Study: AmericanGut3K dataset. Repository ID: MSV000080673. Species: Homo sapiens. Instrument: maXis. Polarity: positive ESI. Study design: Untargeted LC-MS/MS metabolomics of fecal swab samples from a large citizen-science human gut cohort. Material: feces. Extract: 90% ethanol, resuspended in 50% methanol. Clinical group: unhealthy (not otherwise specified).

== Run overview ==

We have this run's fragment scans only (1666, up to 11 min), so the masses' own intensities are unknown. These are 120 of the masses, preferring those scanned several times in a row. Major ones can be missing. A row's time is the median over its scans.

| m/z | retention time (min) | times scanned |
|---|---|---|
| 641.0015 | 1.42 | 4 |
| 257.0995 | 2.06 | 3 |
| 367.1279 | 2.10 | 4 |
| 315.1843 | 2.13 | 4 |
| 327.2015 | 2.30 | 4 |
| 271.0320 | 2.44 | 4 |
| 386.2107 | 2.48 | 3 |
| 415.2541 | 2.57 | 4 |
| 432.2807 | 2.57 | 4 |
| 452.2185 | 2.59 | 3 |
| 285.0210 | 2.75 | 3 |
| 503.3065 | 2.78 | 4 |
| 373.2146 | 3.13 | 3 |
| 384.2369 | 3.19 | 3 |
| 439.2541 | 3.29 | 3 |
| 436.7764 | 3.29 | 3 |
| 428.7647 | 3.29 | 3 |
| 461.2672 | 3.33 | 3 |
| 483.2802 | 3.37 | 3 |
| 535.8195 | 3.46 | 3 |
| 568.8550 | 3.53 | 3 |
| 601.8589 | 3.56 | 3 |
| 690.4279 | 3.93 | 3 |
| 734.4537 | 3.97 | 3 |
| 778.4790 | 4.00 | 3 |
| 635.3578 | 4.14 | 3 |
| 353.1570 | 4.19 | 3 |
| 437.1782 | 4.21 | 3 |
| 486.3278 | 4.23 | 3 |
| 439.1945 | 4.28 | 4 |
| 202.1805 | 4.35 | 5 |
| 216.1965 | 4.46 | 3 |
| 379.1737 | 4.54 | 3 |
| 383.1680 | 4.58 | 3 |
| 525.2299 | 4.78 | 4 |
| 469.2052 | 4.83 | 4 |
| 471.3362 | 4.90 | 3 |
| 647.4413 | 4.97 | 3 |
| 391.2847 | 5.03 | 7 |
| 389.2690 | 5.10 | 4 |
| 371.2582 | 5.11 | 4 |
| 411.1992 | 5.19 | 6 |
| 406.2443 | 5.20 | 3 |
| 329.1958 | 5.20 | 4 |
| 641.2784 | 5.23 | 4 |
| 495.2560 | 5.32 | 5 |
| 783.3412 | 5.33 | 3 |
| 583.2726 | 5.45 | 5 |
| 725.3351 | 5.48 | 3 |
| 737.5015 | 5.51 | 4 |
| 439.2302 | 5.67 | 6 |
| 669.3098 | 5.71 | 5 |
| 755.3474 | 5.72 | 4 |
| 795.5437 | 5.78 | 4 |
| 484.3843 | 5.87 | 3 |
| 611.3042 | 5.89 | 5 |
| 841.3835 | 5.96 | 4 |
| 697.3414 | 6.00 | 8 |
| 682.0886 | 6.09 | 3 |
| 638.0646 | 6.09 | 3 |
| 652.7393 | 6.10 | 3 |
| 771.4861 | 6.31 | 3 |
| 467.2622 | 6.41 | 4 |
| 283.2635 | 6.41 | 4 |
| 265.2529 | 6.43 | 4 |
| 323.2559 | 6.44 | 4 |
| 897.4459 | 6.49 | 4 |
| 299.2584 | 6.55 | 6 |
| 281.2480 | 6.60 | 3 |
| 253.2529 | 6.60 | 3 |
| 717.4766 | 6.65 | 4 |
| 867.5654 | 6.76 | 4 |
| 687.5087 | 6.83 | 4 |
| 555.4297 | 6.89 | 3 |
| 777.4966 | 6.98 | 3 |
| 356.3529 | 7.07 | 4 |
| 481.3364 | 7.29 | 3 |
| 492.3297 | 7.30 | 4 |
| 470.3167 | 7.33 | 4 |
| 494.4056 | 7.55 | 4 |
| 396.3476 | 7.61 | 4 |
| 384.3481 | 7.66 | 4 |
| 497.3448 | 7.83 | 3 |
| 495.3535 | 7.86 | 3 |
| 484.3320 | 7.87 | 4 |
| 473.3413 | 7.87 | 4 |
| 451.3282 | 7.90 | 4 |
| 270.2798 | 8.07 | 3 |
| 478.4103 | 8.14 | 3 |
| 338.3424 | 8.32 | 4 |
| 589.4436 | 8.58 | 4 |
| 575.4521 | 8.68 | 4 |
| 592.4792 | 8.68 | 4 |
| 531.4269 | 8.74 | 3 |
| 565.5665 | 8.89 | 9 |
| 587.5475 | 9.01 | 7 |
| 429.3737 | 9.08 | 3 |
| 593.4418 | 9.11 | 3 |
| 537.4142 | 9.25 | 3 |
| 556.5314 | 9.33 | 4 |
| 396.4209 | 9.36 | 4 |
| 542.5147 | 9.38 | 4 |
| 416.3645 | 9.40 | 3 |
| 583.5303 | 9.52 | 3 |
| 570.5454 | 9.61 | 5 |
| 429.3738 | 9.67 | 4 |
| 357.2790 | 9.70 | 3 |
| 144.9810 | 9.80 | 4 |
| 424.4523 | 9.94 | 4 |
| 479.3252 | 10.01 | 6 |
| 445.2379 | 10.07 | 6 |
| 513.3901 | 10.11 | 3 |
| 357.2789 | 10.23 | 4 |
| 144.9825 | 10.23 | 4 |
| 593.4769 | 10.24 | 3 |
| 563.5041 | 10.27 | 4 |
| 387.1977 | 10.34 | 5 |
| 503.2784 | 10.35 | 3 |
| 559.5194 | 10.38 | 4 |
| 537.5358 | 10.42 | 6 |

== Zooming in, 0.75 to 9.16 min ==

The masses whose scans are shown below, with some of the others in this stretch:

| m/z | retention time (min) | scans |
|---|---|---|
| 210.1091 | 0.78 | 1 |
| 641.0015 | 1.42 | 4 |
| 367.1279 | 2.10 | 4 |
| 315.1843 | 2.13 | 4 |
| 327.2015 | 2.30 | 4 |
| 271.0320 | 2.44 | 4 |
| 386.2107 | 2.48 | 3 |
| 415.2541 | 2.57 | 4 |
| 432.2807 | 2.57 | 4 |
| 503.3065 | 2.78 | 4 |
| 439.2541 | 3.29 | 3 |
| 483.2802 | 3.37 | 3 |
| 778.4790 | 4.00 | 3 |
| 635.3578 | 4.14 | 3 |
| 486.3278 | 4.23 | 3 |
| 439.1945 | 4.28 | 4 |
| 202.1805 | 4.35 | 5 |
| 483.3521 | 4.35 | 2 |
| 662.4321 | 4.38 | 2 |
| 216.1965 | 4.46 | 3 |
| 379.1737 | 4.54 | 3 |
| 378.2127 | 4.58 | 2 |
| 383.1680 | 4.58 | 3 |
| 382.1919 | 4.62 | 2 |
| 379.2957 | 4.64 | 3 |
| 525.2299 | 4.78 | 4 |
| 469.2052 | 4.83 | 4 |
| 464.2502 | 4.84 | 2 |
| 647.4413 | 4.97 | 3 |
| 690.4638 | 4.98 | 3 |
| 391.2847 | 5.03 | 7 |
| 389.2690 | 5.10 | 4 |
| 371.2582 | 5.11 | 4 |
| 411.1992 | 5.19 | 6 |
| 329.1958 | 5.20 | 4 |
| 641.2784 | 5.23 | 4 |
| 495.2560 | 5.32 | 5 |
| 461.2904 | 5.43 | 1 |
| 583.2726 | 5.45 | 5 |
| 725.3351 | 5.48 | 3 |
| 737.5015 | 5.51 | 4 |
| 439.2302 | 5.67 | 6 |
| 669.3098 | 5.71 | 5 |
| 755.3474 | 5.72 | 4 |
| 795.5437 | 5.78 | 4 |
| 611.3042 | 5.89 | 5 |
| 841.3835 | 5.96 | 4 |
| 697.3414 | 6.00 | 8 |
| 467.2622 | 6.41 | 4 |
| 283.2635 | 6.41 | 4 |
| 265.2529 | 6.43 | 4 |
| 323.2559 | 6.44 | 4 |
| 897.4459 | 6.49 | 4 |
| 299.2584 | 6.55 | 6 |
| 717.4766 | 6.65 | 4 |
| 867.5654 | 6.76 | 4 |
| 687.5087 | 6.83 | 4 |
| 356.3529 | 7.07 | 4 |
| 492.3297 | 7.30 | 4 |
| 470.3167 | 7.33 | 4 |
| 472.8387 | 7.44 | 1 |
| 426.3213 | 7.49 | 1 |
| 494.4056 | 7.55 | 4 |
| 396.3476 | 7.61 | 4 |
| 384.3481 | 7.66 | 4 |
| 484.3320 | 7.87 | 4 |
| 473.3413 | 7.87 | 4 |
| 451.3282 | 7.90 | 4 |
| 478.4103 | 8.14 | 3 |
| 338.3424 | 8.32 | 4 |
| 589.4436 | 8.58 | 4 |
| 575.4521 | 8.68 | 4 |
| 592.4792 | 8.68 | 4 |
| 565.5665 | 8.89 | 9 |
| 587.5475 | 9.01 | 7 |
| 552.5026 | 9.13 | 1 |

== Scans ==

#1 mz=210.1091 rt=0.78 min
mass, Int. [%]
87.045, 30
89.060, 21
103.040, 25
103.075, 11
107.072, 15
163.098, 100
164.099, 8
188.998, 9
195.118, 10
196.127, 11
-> Ion formula probably C9H17NNaO3+. This ion alone may not settle the call.

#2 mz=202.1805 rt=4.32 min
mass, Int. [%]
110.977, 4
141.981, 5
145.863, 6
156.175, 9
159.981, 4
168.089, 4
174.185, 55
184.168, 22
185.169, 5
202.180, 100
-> Likely formula C11H23NO2 ([M+H]+, ion C11H24NO2+). A better scan would help confirm this.
Peak assignments: 202.180: C11H24NO2+ (precursor) | 184.168: C11H22NO+ (loss of H2O) | 174.185: C10H24NO+ (loss of CO) | 156.175: C10H22N+ (loss of CH2O2)

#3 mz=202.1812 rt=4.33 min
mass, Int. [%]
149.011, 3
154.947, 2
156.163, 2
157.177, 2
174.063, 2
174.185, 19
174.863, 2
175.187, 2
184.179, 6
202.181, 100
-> Likely formula C11H23NO2 ([M+H]+, ion C11H24NO2+).
Peak assignments: 202.181: C11H24NO2+ (precursor) | 174.185: C10H24NO+ (loss of CO)

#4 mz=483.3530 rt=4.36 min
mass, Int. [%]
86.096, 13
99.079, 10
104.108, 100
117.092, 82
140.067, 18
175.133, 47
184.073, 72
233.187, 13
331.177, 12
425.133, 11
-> Small ions: 104.108 C5H14NO+, 86.096 C5H12N+. Commonly read as 104.108 (choline), though other structures fit. No formula scored well. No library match.

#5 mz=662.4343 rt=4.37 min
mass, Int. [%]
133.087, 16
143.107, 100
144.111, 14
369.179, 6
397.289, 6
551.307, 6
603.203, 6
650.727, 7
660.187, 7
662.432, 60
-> Ion formula probably C30H64NO14+.
Peak assignments: 662.432: C30H64NO14+ (precursor) | 143.107: C8H15O2+

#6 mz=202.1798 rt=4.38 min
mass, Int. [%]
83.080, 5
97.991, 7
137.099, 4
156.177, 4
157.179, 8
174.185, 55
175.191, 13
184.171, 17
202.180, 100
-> Likely formula C11H23NO2 ([M+H]+, ion C11H24NO2+). A better scan would help confirm this.
Peak assignments: 202.180: C11H24NO2+ (precursor) | 174.185: C10H24NO+ (loss of CO)

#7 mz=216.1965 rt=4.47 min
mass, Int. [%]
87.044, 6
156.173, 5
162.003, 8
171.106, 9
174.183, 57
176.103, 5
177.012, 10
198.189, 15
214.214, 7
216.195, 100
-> Composition C12H26NO2+; not identified further. A better scan would help confirm this.

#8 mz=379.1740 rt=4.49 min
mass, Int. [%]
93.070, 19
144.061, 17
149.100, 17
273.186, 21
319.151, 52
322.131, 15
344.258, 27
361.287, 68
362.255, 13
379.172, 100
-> Ion formula probably C18H28NaO7+. A better scan would help confirm this.

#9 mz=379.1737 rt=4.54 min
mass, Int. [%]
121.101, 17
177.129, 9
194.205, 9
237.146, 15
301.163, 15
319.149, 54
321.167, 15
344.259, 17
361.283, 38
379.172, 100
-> Ion formula probably C20H27O7+. A better scan would help confirm this.

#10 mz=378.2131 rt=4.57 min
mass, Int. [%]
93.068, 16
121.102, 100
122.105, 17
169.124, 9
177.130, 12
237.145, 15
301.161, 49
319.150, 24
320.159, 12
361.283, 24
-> Composition C17H32NO8+; not identified further. A better scan would help confirm this. Much of the strong signal is not assigned to this ion.

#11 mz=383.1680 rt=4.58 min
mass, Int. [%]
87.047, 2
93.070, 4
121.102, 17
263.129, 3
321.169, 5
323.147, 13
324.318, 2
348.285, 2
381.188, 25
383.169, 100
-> Ion formula probably C17H28NaO8+. A better scan would help confirm this.
Peak assignments: 383.169: C17H28NaO8+ (precursor) | 323.147: C15H24NaO6+ (loss of C2H4O2) | 263.129: C15H19O4+ | 121.102: C9H13+ | 93.070: C7H9+

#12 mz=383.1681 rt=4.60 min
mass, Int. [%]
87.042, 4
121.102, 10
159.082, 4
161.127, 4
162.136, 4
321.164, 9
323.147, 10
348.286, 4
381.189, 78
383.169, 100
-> Ion formula probably C17H28NaO8+. A better scan would help confirm this.

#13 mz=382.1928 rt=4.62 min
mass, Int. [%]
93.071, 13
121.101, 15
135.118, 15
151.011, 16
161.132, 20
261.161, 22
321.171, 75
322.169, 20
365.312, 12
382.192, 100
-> Ion formula probably C22H25FN3O2+.
Peak assignments: 382.192: C22H25FN3O2+ (precursor) | 322.169: C20H21FN3+ (loss of C2H4O2) | 321.171: C21H23NO2+• | 261.161: C15H21N2O2+ (loss of C7H4FN) | 161.132: C12H17+ | 93.071: C4H10FO+

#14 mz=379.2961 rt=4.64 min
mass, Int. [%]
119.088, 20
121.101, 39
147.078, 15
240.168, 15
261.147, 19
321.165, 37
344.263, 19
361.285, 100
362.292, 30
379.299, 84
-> Mass differences fit H2O to 361.285. Small ions: 121.101 C9H13+. No formula scored well. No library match.

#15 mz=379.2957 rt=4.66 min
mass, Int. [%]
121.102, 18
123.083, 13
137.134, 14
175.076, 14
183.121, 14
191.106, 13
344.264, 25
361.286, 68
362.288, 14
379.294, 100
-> Ion formula probably C22H39N2O3+. A better scan would help confirm this.

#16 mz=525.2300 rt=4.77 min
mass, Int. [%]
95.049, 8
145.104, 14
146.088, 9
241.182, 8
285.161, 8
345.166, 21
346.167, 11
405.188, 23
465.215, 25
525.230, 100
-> Ion formula probably C24H38NaO11+. A better scan would help confirm this.

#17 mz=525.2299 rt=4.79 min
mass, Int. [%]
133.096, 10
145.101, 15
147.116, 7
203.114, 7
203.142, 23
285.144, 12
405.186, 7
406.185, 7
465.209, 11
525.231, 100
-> Ion formula probably C24H38NaO11+.
Peak assignments: 525.231: C24H38NaO11+ (precursor) | 465.209: C22H34NaO9+ (loss of C2H4O2) | 406.185: C18H30O10+• | 405.186: C20H30NaO7+ (loss of C4H8O4) | 285.144: C16H22NaO3+ | 203.142: C14H19O+ | 147.116: C11H15+ | 145.101: C11H13+

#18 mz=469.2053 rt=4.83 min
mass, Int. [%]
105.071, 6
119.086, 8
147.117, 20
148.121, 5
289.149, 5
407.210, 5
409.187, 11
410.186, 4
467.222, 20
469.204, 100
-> Ion formula probably C21H34NaO10+. A better scan would help confirm this.

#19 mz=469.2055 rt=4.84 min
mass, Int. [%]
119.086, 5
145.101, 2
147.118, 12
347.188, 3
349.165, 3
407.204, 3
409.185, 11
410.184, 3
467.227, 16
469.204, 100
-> Ion formula probably C21H34NaO10+. A better scan would help confirm this.

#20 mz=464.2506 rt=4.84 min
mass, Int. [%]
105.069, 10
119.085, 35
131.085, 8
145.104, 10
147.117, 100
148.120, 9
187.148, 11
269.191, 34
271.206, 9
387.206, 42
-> Ion formula probably C21H38NO10+. A better scan would help confirm this.
Peak assignments: 271.206: C19H27O+ | 269.191: C19H25O+ | 187.148: C14H19+ | 147.117: C11H15+ | 131.085: C10H11+ | 119.085: C9H11+ | 105.069: C8H9+

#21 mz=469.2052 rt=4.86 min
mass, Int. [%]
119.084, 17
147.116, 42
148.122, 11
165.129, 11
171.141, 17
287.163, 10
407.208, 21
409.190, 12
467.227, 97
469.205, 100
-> Ion formula probably C21H34NaO10+. A better scan would help confirm this.

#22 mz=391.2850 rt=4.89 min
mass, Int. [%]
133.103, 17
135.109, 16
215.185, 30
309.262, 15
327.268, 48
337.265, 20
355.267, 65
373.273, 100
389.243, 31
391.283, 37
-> Composition C24H39O4+; not identified further.

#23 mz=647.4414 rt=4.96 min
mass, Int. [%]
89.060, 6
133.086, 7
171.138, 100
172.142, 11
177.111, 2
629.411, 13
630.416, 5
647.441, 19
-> Small ions: 171.138 C10H19O2+, 89.060 C4H9O2+. No formula scored well. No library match.

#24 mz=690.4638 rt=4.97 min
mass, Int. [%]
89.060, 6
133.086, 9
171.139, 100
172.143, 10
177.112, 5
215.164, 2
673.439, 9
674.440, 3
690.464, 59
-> [M+NH4]+ of C32H64O14, probably CCCCCCCC(=O)OCCOCCOCCOCCOCCOCCOCCOCCOCCOCCOCCOCCO.
Peak assignments: 690.464: C32H68NO14+ (precursor) | 673.439: C32H65O14+ (loss of NH3) | 177.112: C8H17O4+ (piece *CCOCCOCCOCCO) | 171.139: C10H19O2+ (piece *CCOC(=O)CCCCCCC) | 89.060: C4H9O2+ (piece *CCOCCO)
Ranked candidates for C32H64O14 [M+NH4]+: 0.78 CCCCCCCC(=O)OCCOCCOCCOCCOCCOCCOCCOCCOCCOCCOCCOCCO | 0.22 other

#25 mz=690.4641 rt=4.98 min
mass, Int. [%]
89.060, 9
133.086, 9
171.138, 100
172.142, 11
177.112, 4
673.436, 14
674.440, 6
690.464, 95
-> [M+NH4]+ of C32H64O14, probably CCCCCCCC(=O)OCCOCCOCCOCCOCCOCCOCCOCCOCCOCCOCCOCCO.
Peak assignments: 690.464: C32H68NO14+ (precursor) | 673.436: C32H65O14+ (loss of NH3) | 171.138: C10H19O2+ (piece *CCOC(=O)CCCCCCC) | 89.060: C4H9O2+ (piece *CCOCCO)
Ranked candidates for C32H64O14 [M+NH4]+: 0.78 CCCCCCCC(=O)OCCOCCOCCOCCOCCOCCOCCOCCOCCOCCOCCOCCO | 0.22 other

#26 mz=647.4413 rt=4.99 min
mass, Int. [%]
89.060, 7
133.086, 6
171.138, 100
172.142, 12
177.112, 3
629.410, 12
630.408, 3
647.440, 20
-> Small ions: 171.138 C10H19O2+, 89.060 C4H9O2+. No formula scored well. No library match.

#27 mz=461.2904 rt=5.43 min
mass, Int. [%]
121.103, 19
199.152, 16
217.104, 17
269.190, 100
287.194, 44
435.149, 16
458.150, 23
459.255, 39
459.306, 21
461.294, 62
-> No formula scored well. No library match.

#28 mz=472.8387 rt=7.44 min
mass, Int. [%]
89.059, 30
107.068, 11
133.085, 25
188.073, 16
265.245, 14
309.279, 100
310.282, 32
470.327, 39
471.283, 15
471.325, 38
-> Small ions: 89.059 C4H9O2+. Commonly read as 89.059 (polyethylene glycol unit), though other structures fit. No formula scored well. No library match.

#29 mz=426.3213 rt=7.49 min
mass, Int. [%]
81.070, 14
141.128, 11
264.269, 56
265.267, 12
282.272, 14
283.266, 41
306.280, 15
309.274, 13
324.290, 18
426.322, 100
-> [M+H]+ of C24H43NO5; probably N,O,O-Triacetylsphingosine, CCCCCCCCCCCCCC=CC(OC(C)=O)C(COC(C)=O)NC(C)=O or a near isomer.
Peak assignments: 426.322: C24H44NO5+ (precursor) | 324.290: C20H38NO2+ (loss of C4H6O3) | 306.280: C20H36NO+ (loss of C4H8O4) | 264.269: C18H34N+ (loss of C6H10O5) | 141.128: C9H17O+ | 81.070: C6H9+

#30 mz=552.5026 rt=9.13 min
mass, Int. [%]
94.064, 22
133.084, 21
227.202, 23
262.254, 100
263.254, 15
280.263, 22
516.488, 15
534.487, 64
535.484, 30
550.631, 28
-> Small ions: 94.064 C6H8N+. No formula scored well. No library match.

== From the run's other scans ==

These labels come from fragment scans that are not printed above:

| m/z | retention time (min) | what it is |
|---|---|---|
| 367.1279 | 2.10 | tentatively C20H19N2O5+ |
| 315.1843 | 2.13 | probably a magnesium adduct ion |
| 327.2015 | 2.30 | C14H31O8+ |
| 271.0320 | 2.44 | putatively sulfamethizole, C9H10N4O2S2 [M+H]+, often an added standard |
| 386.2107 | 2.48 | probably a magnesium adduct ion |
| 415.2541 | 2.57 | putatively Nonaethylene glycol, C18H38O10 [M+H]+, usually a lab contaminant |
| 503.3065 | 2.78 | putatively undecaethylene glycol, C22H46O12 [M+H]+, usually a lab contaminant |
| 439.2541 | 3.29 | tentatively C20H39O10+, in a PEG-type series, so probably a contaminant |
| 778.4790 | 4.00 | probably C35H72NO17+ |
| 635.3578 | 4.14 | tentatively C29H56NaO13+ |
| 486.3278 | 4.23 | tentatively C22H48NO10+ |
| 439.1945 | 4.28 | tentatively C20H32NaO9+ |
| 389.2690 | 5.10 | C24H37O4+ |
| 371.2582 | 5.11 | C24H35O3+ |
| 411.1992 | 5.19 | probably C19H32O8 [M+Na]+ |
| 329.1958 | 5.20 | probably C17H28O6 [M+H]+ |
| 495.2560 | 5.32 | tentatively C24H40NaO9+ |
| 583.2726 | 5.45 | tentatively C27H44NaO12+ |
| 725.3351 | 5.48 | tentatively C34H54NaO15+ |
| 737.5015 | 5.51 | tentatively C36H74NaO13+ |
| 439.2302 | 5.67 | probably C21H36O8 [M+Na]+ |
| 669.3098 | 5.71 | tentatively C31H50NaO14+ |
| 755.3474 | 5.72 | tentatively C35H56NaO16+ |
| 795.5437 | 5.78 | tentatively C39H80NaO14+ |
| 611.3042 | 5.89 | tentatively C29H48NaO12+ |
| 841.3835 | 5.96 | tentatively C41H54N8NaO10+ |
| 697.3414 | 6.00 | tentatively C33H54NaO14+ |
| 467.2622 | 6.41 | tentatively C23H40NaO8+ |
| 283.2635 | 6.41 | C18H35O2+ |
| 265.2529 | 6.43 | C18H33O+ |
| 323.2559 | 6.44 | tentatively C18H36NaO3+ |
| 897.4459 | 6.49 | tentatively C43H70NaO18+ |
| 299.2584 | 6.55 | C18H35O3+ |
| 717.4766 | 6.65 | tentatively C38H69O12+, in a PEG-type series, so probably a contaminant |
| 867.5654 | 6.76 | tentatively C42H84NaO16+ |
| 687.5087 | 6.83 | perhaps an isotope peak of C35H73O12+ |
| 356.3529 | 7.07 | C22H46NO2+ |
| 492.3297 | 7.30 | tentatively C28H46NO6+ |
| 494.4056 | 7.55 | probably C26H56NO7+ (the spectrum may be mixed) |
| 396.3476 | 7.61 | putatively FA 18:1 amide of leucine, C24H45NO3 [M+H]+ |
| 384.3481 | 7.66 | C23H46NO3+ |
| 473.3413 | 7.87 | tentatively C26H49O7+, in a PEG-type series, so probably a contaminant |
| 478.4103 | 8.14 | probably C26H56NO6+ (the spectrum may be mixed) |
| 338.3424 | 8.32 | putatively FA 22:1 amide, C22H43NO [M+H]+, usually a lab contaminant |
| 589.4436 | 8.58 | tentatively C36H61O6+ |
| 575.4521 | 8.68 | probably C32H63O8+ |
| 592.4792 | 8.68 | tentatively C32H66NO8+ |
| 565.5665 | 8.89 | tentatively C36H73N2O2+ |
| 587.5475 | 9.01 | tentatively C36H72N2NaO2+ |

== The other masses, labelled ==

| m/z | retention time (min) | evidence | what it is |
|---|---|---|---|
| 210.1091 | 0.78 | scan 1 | tentatively C9H17NNaO3+ |
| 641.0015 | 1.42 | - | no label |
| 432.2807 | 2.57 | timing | probably [M+NH4]+ of the molecule that gives 415.2541 (putatively Nonaethylene glycol), usually a lab contaminant |
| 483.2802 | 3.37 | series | probably a PEG-type polymer or detergent, one of a series with steps of C2H4O |
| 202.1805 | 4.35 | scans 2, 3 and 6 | probably C11H23NO2 [M+H]+ |
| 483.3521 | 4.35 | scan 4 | no label |
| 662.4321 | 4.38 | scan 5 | tentatively C30H64NO14+ |
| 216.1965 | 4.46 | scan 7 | probably C12H26NO2+ |
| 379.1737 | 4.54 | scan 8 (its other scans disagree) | tentatively C18H28NaO7+ |
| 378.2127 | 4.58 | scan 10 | probably C17H32NO8+ (the spectrum may be mixed) |
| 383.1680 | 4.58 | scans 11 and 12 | tentatively C17H28NaO8+ |
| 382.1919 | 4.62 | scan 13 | tentatively C22H25FN3O2+ |
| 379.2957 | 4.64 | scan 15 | tentatively C22H39N2O3+ |
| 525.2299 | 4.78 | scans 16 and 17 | tentatively C24H38NaO11+ |
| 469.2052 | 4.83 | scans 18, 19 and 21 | tentatively C21H34NaO10+ |
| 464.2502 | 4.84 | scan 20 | tentatively C21H38NO10+ |
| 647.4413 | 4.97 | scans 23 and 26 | no label |
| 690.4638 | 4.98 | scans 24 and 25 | likely CCCCCCCC(=O)OCCOCCOCCOCCOCCOCCOCCOCCOCCOCCOCCOCCO, C32H64O14 [M+NH4]+, usually a lab contaminant |
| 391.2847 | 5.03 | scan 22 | probably C24H39O4+ |
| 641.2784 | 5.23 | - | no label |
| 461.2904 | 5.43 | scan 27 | no label |
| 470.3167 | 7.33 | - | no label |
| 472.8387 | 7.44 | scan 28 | no label |
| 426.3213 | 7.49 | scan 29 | likely N,O,O-Triacetylsphingosine or an isomer, C24H43NO5 [M+H]+ |
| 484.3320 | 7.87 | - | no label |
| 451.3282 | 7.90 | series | probably a PEG-type polymer or detergent, one of a series with steps of C2H4O |
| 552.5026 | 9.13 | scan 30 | no label |

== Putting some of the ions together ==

- At 2.57 min, 2 masses probably come from one molecule, putatively Nonaethylene glycol (C18H38O10), usually a lab contaminant: 415.2541 [M+H]+ and 432.2807 [M+NH4]+.